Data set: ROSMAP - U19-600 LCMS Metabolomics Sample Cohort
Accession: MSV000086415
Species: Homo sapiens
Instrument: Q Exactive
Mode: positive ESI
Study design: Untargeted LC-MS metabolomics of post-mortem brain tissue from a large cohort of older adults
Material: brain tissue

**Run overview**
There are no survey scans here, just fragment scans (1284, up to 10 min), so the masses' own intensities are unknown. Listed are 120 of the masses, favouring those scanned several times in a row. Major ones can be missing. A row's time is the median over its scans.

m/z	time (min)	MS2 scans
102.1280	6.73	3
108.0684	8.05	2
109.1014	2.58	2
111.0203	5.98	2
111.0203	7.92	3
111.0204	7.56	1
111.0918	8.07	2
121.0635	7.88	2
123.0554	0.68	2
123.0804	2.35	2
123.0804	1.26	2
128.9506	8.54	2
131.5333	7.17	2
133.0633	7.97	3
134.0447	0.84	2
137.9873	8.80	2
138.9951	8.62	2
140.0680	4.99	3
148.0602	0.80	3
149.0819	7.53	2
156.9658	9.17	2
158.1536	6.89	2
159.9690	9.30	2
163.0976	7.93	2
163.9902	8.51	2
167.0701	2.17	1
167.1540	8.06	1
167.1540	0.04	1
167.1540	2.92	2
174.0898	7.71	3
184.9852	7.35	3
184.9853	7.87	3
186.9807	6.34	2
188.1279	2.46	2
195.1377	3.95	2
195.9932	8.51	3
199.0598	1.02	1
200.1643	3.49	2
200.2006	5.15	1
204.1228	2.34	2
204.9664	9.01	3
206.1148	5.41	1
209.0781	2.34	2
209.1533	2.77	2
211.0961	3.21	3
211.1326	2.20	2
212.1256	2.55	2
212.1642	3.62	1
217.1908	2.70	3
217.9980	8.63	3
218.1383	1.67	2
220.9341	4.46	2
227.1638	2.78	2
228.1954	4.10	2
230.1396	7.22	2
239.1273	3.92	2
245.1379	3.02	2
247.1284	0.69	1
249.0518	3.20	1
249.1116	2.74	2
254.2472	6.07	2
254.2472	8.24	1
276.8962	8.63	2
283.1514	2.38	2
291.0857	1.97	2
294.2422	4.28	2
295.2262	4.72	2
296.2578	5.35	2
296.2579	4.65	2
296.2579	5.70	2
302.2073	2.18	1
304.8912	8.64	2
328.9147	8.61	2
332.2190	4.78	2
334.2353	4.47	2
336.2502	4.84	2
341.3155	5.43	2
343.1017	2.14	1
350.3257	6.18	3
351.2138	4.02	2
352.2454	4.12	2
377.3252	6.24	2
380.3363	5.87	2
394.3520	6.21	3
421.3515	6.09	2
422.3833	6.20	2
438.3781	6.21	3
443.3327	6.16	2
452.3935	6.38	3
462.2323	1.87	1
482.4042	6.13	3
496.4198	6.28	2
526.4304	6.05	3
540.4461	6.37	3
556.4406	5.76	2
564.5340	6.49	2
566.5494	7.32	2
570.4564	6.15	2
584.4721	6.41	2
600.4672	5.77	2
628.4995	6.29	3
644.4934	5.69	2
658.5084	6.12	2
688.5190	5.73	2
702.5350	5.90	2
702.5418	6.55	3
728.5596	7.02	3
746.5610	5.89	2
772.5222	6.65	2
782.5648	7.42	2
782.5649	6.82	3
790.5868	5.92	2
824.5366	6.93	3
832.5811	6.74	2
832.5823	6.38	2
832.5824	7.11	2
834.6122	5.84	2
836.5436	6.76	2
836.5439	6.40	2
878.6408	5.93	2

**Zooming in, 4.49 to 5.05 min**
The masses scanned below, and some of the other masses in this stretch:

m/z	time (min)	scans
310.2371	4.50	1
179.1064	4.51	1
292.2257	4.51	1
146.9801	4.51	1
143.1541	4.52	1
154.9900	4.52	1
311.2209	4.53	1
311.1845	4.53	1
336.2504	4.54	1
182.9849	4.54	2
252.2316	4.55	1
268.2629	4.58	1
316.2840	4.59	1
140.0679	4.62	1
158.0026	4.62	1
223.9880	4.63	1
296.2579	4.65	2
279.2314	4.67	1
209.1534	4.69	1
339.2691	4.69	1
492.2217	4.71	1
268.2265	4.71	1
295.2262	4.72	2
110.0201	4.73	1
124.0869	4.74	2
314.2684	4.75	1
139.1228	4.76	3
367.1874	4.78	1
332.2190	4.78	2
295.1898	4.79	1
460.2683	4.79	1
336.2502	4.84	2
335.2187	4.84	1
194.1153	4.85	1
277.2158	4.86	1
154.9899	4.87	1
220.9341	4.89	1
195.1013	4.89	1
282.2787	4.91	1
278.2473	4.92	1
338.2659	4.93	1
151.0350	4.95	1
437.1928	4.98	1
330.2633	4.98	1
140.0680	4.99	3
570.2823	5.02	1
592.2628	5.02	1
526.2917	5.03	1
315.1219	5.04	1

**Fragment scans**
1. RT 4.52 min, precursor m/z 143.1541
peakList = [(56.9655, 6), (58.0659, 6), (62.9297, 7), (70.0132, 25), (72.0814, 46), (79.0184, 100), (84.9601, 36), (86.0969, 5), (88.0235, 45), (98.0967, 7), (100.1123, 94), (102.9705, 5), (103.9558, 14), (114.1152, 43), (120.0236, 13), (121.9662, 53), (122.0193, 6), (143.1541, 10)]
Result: Likely formula C8H18N2 ([M+H]+, ion C8H19N2+). Some main peaks are unassigned, so the spectrum may be mixed.

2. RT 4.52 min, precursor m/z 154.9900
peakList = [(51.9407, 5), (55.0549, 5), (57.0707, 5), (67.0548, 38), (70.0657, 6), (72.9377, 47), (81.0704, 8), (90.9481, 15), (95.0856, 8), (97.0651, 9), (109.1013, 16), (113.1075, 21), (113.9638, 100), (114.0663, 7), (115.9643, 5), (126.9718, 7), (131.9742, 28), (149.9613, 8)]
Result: Likely iron adduct ion: FeC4H7N2O+. Estimated probability 0.94.

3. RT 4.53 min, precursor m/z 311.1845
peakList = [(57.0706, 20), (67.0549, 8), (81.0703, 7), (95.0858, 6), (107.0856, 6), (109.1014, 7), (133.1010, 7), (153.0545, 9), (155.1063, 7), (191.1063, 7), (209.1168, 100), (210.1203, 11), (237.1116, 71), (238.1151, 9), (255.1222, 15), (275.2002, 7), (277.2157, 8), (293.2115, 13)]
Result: Likely formula C17H26O5 ([M+H]+, ion C17H27O5+). Estimated probability 0.84.
Annotated peaks: 57.0706 C4H9+ | 67.0549 C5H7+ | 81.0703 C6H9+ | 95.0858 C7H11+ | 107.0856 C8H11+ | 109.1014 C8H13+ | 133.1010 C10H13+ | 153.0545 C8H9O3+ | 155.1063 C9H15O2+ | 191.1063 C12H15O2+ | 209.1168 C12H17O3+ | 237.1116 C13H17O4+ | 255.1222 C13H19O5+

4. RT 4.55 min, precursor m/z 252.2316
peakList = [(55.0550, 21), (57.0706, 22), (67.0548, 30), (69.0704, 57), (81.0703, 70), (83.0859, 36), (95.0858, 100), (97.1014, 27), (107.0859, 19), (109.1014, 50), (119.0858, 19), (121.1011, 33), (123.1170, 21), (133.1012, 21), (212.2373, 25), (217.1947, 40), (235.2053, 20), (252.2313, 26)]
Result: Tentatively the lipid FA 16:2 amide (C16H29NO, [M+H]+). Estimated probability 0.54.
Annotated peaks: 55.0550 C4H7+ | 57.0706 C4H9+ | 67.0548 C5H7+ | 69.0704 C5H9+ | 81.0703 C6H9+ | 83.0859 C6H11+ | 95.0858 C7H11+ | 97.1014 C7H13+ | 107.0859 C8H11+ | 109.1014 C8H13+ | 119.0858 C9H11+ | 121.1011 C9H13+ | 123.1170 C9H15+ | 133.1012 C10H13+ | 217.1947 C16H25+ | 235.2053 C16H27O+ | 252.2313 C16H30NO+ (precursor)

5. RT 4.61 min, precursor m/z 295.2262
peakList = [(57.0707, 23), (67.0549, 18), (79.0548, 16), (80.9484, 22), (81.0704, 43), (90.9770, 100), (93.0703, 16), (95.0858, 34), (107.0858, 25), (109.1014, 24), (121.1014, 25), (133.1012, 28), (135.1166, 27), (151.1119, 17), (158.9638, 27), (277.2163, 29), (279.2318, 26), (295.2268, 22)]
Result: Likely formula C18H30O3 ([M+H]+, ion C18H31O3+). Estimated probability 0.82.
Annotated peaks: 57.0707 C4H9+ | 67.0549 C5H7+ | 79.0548 C6H7+ | 81.0704 C6H9+ | 93.0703 C7H9+ | 95.0858 C7H11+ | 107.0858 C8H11+ | 109.1014 C8H13+ | 121.1014 C9H13+ | 133.1012 C10H13+ | 135.1166 C10H15+ | 151.1119 C10H15O+ | 277.2163 C18H29O2+ | 295.2268 C18H31O3+ (precursor)

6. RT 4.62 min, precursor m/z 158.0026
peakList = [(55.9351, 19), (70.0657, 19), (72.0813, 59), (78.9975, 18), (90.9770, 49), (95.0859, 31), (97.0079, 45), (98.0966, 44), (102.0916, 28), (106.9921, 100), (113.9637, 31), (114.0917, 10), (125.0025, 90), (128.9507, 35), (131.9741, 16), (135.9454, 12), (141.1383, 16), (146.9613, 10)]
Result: No confident match or formula.

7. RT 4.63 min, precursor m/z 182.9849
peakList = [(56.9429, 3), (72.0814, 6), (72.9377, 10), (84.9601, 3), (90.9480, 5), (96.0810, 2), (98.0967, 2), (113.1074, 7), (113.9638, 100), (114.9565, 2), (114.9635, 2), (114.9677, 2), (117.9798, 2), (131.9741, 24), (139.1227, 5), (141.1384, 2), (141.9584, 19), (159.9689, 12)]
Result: Reads as inorganic or metal-containing ion. Estimated probability 0.80.

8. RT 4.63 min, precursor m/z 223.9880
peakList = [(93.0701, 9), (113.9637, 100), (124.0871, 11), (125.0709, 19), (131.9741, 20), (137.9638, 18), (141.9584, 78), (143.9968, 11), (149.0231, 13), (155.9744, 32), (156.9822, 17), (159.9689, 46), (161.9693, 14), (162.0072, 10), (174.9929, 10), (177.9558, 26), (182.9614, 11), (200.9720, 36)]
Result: Reads as inorganic or metal-containing ion. Estimated probability 0.80.

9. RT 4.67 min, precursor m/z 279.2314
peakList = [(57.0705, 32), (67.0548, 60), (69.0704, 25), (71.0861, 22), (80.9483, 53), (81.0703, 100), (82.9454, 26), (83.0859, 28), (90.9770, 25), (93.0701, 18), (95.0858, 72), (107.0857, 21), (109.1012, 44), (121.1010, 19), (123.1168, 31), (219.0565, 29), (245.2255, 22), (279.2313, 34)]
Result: Tentatively the lipid FA 18:2;O (C18H32O3, [M+H-H2O]+). Estimated probability 0.54.
Annotated peaks: 57.0705 C4H9+ | 67.0548 C5H7+ | 69.0704 C5H9+ | 71.0861 C5H11+ | 81.0703 C6H9+ | 83.0859 C6H11+ | 93.0701 C7H9+ | 95.0858 C7H11+ | 107.0857 C8H11+ | 109.1012 C8H13+ | 121.1010 C9H13+ | 123.1168 C9H15+ | 279.2313 C18H31O2+ (precursor)

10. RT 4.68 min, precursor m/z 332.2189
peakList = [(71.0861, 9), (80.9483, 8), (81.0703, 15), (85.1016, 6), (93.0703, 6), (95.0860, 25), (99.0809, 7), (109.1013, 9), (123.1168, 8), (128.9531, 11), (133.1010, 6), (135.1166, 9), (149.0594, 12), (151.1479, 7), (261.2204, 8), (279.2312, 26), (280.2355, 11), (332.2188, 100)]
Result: Tentative composition C18H31NNaO3+. A better scan would help confirm this. Estimated probability 0.81.
Annotated peaks: 71.0861 C5H11+ | 81.0703 C6H9+ | 85.1016 C6H13+ | 93.0703 C7H9+ | 95.0860 C7H11+ | 99.0809 C6H11O+ | 109.1013 C8H13+ | 123.1168 C9H15+ | 133.1010 C10H13+ | 135.1166 C10H15+ | 149.0594 C9H9O2+ | 151.1479 C11H19+ | 279.2312 C18H31O2+ | 332.2188 C18H31NNaO3+ (precursor)

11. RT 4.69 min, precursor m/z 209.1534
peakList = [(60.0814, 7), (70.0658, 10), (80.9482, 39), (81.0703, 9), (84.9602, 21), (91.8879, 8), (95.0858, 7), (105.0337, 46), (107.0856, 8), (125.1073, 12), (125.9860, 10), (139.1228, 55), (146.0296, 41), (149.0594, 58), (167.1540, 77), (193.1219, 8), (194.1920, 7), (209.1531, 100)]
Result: Small ions: 167.1540 C10H19N2+, 139.1228 C8H15N2+, 107.0856 C8H11+, 95.0858 C7H11+, 81.0703 C6H9+.

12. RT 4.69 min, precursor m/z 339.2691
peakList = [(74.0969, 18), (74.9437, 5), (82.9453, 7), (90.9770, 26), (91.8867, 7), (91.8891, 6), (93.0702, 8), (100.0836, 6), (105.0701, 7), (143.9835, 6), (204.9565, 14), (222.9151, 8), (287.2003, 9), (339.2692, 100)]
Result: Small ions: 105.0701 C8H9+, 93.0702 C7H9+, 74.0969 C4H12N+.

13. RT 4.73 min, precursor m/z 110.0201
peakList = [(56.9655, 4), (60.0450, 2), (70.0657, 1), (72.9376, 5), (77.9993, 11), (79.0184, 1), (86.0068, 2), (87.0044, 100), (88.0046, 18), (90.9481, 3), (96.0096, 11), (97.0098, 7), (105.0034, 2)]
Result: Reads as inorganic or metal-containing ion. A better scan would help confirm this. Estimated probability 0.89.

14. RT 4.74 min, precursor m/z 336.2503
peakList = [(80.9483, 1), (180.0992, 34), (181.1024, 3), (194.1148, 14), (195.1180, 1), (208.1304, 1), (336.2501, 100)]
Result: Tentative composition C18H35NNaO3+. A better scan would help confirm this. Estimated probability 0.73.
Annotated peaks: 180.0992 C8H15NNaO2+ | 194.1148 C9H17NNaO2+ | 336.2501 C18H35NNaO3+ (precursor)
Possible structures for C18H35NO3 [M+Na]+ (probability): N-palmitoylglycine, CCCCCCCCCCCCCCCC(=O)NCC(=O)O 33% | 9-(nonanoylamino)nonanoic Acid, CCCCCCCCC(=O)NCCCCCCCCC(=O)O 4% | something else 63%

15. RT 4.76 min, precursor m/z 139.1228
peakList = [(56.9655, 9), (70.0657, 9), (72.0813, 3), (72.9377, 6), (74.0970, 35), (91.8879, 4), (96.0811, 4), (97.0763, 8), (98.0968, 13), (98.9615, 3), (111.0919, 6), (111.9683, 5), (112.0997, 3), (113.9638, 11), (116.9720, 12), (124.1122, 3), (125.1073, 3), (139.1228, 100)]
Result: Tentative composition C8H15N2+. The call may need more than this one scan. Estimated probability 0.78.
Annotated peaks: 70.0657 C4H8N+ | 72.0813 C4H10N+ | 74.0970 C4H12N+ | 96.0811 C6H10N+ | 97.0763 C5H9N2+ | 98.0968 C6H12N+ | 111.0919 C6H11N2+ | 125.1073 C7H13N2+ | 139.1228 C8H15N2+ (precursor)

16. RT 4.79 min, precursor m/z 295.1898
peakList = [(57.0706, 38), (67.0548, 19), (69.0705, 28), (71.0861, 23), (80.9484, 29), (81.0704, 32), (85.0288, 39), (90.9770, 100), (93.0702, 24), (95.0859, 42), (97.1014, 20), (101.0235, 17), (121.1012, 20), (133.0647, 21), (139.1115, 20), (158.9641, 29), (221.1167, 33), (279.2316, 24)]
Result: Tentative composition C17H27O4+. Estimated probability 0.75.
Annotated peaks: 57.0706 C4H9+ | 67.0548 C5H7+ | 69.0705 C5H9+ | 71.0861 C5H11+ | 81.0704 C6H9+ | 85.0288 C4H5O2+ | 93.0702 C7H9+ | 95.0859 C7H11+ | 97.1014 C7H13+ | 101.0235 C4H5O3+ | 121.1012 C9H13+ | 133.0647 C9H9O+ | 139.1115 C9H15O+ | 221.1167 C13H17O3+

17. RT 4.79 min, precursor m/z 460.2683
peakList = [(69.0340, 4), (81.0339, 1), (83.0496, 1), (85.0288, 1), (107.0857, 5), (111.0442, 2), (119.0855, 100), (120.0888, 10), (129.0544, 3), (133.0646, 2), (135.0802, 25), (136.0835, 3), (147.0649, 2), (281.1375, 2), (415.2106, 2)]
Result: Formula candidates: C26H38NO6+, score 0.81. Under C26H38NO6+: assigned product ions: 135.0802 C9H11O+, 119.0855 C9H11+, 107.0857 C8H11+. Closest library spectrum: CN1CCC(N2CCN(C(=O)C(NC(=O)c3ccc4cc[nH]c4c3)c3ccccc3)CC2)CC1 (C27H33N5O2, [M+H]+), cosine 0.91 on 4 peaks; too weak to name it.

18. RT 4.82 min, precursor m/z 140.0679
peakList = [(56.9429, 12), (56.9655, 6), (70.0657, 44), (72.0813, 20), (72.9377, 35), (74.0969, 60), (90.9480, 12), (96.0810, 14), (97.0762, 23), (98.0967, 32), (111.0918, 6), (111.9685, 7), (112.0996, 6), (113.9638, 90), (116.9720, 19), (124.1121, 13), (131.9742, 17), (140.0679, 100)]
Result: Tentative composition C5H11NNaO2+. The call may need more than this one scan. Some main peaks are unassigned, so the spectrum may be mixed.

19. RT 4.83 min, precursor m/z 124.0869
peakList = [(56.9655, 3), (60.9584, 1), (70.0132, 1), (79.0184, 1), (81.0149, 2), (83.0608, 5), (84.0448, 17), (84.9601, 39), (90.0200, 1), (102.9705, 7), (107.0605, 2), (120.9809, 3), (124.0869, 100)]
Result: Tentative composition C6H10N3+. A better scan would help confirm this.

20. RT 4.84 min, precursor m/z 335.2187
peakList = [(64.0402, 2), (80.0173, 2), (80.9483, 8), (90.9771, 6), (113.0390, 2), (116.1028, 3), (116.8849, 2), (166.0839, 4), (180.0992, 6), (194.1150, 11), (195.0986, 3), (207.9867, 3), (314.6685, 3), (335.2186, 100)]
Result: Ion formula C18H32NaO4+; adduct and structure open. A better scan would help confirm this.

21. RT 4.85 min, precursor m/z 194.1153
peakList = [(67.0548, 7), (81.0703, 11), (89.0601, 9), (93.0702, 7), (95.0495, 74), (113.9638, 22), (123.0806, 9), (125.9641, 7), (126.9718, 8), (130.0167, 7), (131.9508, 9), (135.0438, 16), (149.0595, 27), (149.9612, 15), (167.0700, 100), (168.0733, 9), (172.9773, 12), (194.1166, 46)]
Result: Tentative composition C9H17NNaO2+. Another ion of the same compound would help confirm this. Some main peaks are unassigned, so the spectrum may be mixed.

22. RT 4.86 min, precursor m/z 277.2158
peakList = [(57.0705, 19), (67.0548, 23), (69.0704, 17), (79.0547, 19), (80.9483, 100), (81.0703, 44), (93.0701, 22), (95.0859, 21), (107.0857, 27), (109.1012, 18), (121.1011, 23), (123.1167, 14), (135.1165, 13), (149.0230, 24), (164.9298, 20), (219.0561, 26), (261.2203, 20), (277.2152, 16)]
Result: Ion formula C18H29O2+; adduct and structure open. Estimated probability 1.00.
Annotated peaks: 57.0705 C4H9+ | 67.0548 C5H7+ | 69.0704 C5H9+ | 79.0547 C6H7+ | 81.0703 C6H9+ | 93.0701 C7H9+ | 95.0859 C7H11+ | 107.0857 C8H11+ | 109.1012 C8H13+ | 121.1011 C9H13+ | 123.1167 C9H15+ | 135.1165 C10H15+ | 277.2152 C18H29O2+ (precursor)

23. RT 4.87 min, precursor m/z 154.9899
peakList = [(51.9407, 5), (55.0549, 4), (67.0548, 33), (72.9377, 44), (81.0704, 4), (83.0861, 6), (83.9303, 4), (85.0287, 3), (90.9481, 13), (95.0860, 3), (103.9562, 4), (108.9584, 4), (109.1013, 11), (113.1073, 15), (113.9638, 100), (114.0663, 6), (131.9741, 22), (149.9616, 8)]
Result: Likely iron adduct ion: FeC4H7N2O+. Estimated probability 0.94.

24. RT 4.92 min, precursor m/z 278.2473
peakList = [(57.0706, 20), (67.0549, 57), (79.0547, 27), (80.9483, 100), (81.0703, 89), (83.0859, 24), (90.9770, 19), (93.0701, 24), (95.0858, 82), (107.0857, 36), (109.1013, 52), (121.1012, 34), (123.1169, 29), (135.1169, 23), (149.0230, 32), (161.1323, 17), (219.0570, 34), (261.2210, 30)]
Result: Tentative composition C18H32NO+. Estimated probability 0.64.
Annotated peaks: 57.0706 C4H9+ | 67.0549 C5H7+ | 79.0547 C6H7+ | 81.0703 C6H9+ | 83.0859 C6H11+ | 93.0701 C7H9+ | 95.0858 C7H11+ | 107.0857 C8H11+ | 109.1013 C8H13+ | 121.1012 C9H13+ | 123.1169 C9H15+ | 135.1169 C10H15+ | 161.1323 C12H17+ | 261.2210 C18H29O+

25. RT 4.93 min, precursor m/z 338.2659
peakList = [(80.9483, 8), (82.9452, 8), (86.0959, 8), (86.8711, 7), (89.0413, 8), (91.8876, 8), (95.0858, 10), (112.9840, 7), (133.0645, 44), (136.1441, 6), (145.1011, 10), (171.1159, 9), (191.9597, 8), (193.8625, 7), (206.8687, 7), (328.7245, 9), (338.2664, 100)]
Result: Ion formula C18H37NNaO3+; adduct and structure open. Another ion of the same compound would help confirm this.

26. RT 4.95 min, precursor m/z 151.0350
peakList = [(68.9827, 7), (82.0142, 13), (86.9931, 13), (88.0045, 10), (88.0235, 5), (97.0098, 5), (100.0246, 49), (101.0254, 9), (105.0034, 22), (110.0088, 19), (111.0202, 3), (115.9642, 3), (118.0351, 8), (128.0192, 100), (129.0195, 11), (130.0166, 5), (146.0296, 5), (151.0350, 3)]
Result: Likely magnesium adduct ion: MgC5H7N2O2+. Estimated probability 0.79.

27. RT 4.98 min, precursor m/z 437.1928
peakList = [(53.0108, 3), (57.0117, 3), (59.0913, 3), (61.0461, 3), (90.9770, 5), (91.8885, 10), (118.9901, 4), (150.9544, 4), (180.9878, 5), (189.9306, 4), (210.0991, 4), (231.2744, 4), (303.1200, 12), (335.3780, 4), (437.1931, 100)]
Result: Tentative composition C24H30NaO6+. A better scan would help confirm this.

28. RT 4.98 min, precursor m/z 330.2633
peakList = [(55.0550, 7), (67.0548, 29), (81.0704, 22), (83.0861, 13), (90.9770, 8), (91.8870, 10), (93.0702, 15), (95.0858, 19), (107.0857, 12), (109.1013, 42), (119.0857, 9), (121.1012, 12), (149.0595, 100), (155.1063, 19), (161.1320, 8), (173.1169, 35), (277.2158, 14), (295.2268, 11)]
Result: Likely formula C18H32O4 ([M+NH4]+, ion C18H36NO4+). Estimated probability 0.90.
Annotated peaks: 55.0550 C4H7+ | 67.0548 C5H7+ | 81.0704 C6H9+ | 83.0861 C6H11+ | 93.0702 C7H9+ | 95.0858 C7H11+ | 107.0857 C8H11+ | 109.1013 C8H13+ | 119.0857 C9H11+ | 121.1012 C9H13+ | 149.0595 C9H9O2+ | 155.1063 C9H15O2+ | 161.1320 C12H17+ | 173.1169 C9H17O3+ | 277.2158 C18H29O2+ | 295.2268 C18H31O3+

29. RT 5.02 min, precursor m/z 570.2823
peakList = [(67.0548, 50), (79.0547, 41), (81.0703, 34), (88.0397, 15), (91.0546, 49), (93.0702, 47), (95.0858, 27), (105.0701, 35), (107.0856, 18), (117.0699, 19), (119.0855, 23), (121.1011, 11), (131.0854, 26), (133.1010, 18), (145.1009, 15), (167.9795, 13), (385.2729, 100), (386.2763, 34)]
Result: Likely the lipid LPS 22:6 (C28H44NO9P, [M+H]+). Estimated probability 0.88.
Annotated peaks: 67.0548 C5H7+ | 79.0547 C6H7+ | 81.0703 C6H9+ | 88.0397 C3H6NO2+ | 91.0546 C7H7+ | 93.0702 C7H9+ | 95.0858 C7H11+ | 105.0701 C8H9+ | 107.0856 C8H11+ | 117.0699 C9H9+ | 119.0855 C9H11+ | 121.1011 C9H13+ | 131.0854 C10H11+ | 133.1010 C10H13+ | 145.1009 C11H13+ | 385.2729 C25H37O3+

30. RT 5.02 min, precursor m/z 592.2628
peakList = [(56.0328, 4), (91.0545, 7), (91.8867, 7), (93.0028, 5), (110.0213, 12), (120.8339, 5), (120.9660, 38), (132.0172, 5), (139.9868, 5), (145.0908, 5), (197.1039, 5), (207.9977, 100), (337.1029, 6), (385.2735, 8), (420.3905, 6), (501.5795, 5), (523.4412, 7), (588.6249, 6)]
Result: Appears at about the same time as scan 29, and together they fit one molecule, C28H44NO9P, as [M+H]+ there and [M+Na]+ here. Likely the lipid LPS 22:6 (C28H44NO9P, [M+Na]+). A better scan would help confirm this. Estimated probability 0.75.
Annotated peaks: 91.0545 C7H7+ | 110.0213 C3H5NNaO2+ | 207.9977 C3H8NNaO6P+ | 337.1029 C11H23NaO8P+ | 385.2735 C25H37O3+

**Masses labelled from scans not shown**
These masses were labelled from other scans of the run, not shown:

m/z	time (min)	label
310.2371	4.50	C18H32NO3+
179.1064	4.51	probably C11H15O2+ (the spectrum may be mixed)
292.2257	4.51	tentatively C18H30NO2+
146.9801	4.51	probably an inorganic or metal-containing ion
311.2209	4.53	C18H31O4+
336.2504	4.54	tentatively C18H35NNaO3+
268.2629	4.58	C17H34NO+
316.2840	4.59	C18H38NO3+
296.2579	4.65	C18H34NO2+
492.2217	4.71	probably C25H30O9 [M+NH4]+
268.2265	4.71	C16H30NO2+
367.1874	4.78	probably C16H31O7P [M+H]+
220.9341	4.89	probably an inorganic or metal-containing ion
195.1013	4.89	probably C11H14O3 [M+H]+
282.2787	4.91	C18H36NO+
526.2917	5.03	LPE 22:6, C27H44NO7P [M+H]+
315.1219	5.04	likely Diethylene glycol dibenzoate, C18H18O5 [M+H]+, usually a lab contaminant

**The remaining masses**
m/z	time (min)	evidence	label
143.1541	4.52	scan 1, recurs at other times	probably C8H18N2 [M+H]+ (the spectrum may be mixed) (perhaps background, or a peak's tail)
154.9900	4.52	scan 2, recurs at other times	probably an iron adduct ion (perhaps background, or a peak's tail)
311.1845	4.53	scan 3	probably C17H26O5 [M+H]+
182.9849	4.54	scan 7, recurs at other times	probably an inorganic or metal-containing ion (perhaps background, or a peak's tail)
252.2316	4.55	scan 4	tentatively FA 16:2 amide, C16H29NO [M+H]+
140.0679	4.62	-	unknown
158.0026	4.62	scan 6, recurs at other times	unknown (perhaps background, or a peak's tail)
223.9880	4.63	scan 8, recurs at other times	probably an inorganic or metal-containing ion (perhaps background, or a peak's tail)
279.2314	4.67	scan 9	tentatively FA 18:2;O, C18H32O3 [M+H-H2O]+
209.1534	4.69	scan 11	unknown
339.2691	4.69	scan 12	unknown
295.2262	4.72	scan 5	probably C18H30O3 [M+H]+
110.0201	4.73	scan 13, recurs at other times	probably an inorganic or metal-containing ion (perhaps background, or a peak's tail)
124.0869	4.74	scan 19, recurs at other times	tentatively C6H10N3+ (perhaps background, or a peak's tail)
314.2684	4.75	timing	probably [M+NH4]+ of the molecule that gives 279.2314 (tentatively FA 18:2;O)
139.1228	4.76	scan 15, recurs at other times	tentatively C8H15N2+ (perhaps background, or a peak's tail)
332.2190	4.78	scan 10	tentatively C18H31NNaO3+
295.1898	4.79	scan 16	tentatively C17H27O4+
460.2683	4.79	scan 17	unknown
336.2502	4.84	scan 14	tentatively C18H35NNaO3+
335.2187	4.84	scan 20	probably C18H32NaO4+
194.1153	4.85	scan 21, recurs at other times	tentatively C9H17NNaO2+ (the spectrum may be mixed) (perhaps background, or a peak's tail)
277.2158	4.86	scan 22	C18H29O2+
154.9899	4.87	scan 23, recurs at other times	probably an iron adduct ion (perhaps background, or a peak's tail)
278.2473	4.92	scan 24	tentatively C18H32NO+
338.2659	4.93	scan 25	probably C18H37NNaO3+
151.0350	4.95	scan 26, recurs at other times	probably a magnesium adduct ion (perhaps background, or a peak's tail)
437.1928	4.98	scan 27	tentatively C24H30NaO6+
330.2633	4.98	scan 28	probably C18H32O4 [M+NH4]+
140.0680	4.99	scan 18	tentatively C5H11NNaO2+ (the spectrum may be mixed)
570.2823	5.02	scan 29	likely LPS 22:6, C28H44NO9P [M+H]+
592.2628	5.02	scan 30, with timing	probably [M+Na]+ of the molecule that gives 570.2823 (likely LPS 22:6)

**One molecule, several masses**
- At 4.67 min, 2 masses probably come from one molecule, tentatively FA 18:2;O (C18H32O3): 279.2314 [M+H-H2O]+ and 314.2684 [M+NH4]+.
- At 5.02 min, 2 masses probably come from one molecule, likely LPS 22:6 (C28H44NO9P): 570.2823 [M+H]+ and 592.2628 [M+Na]+.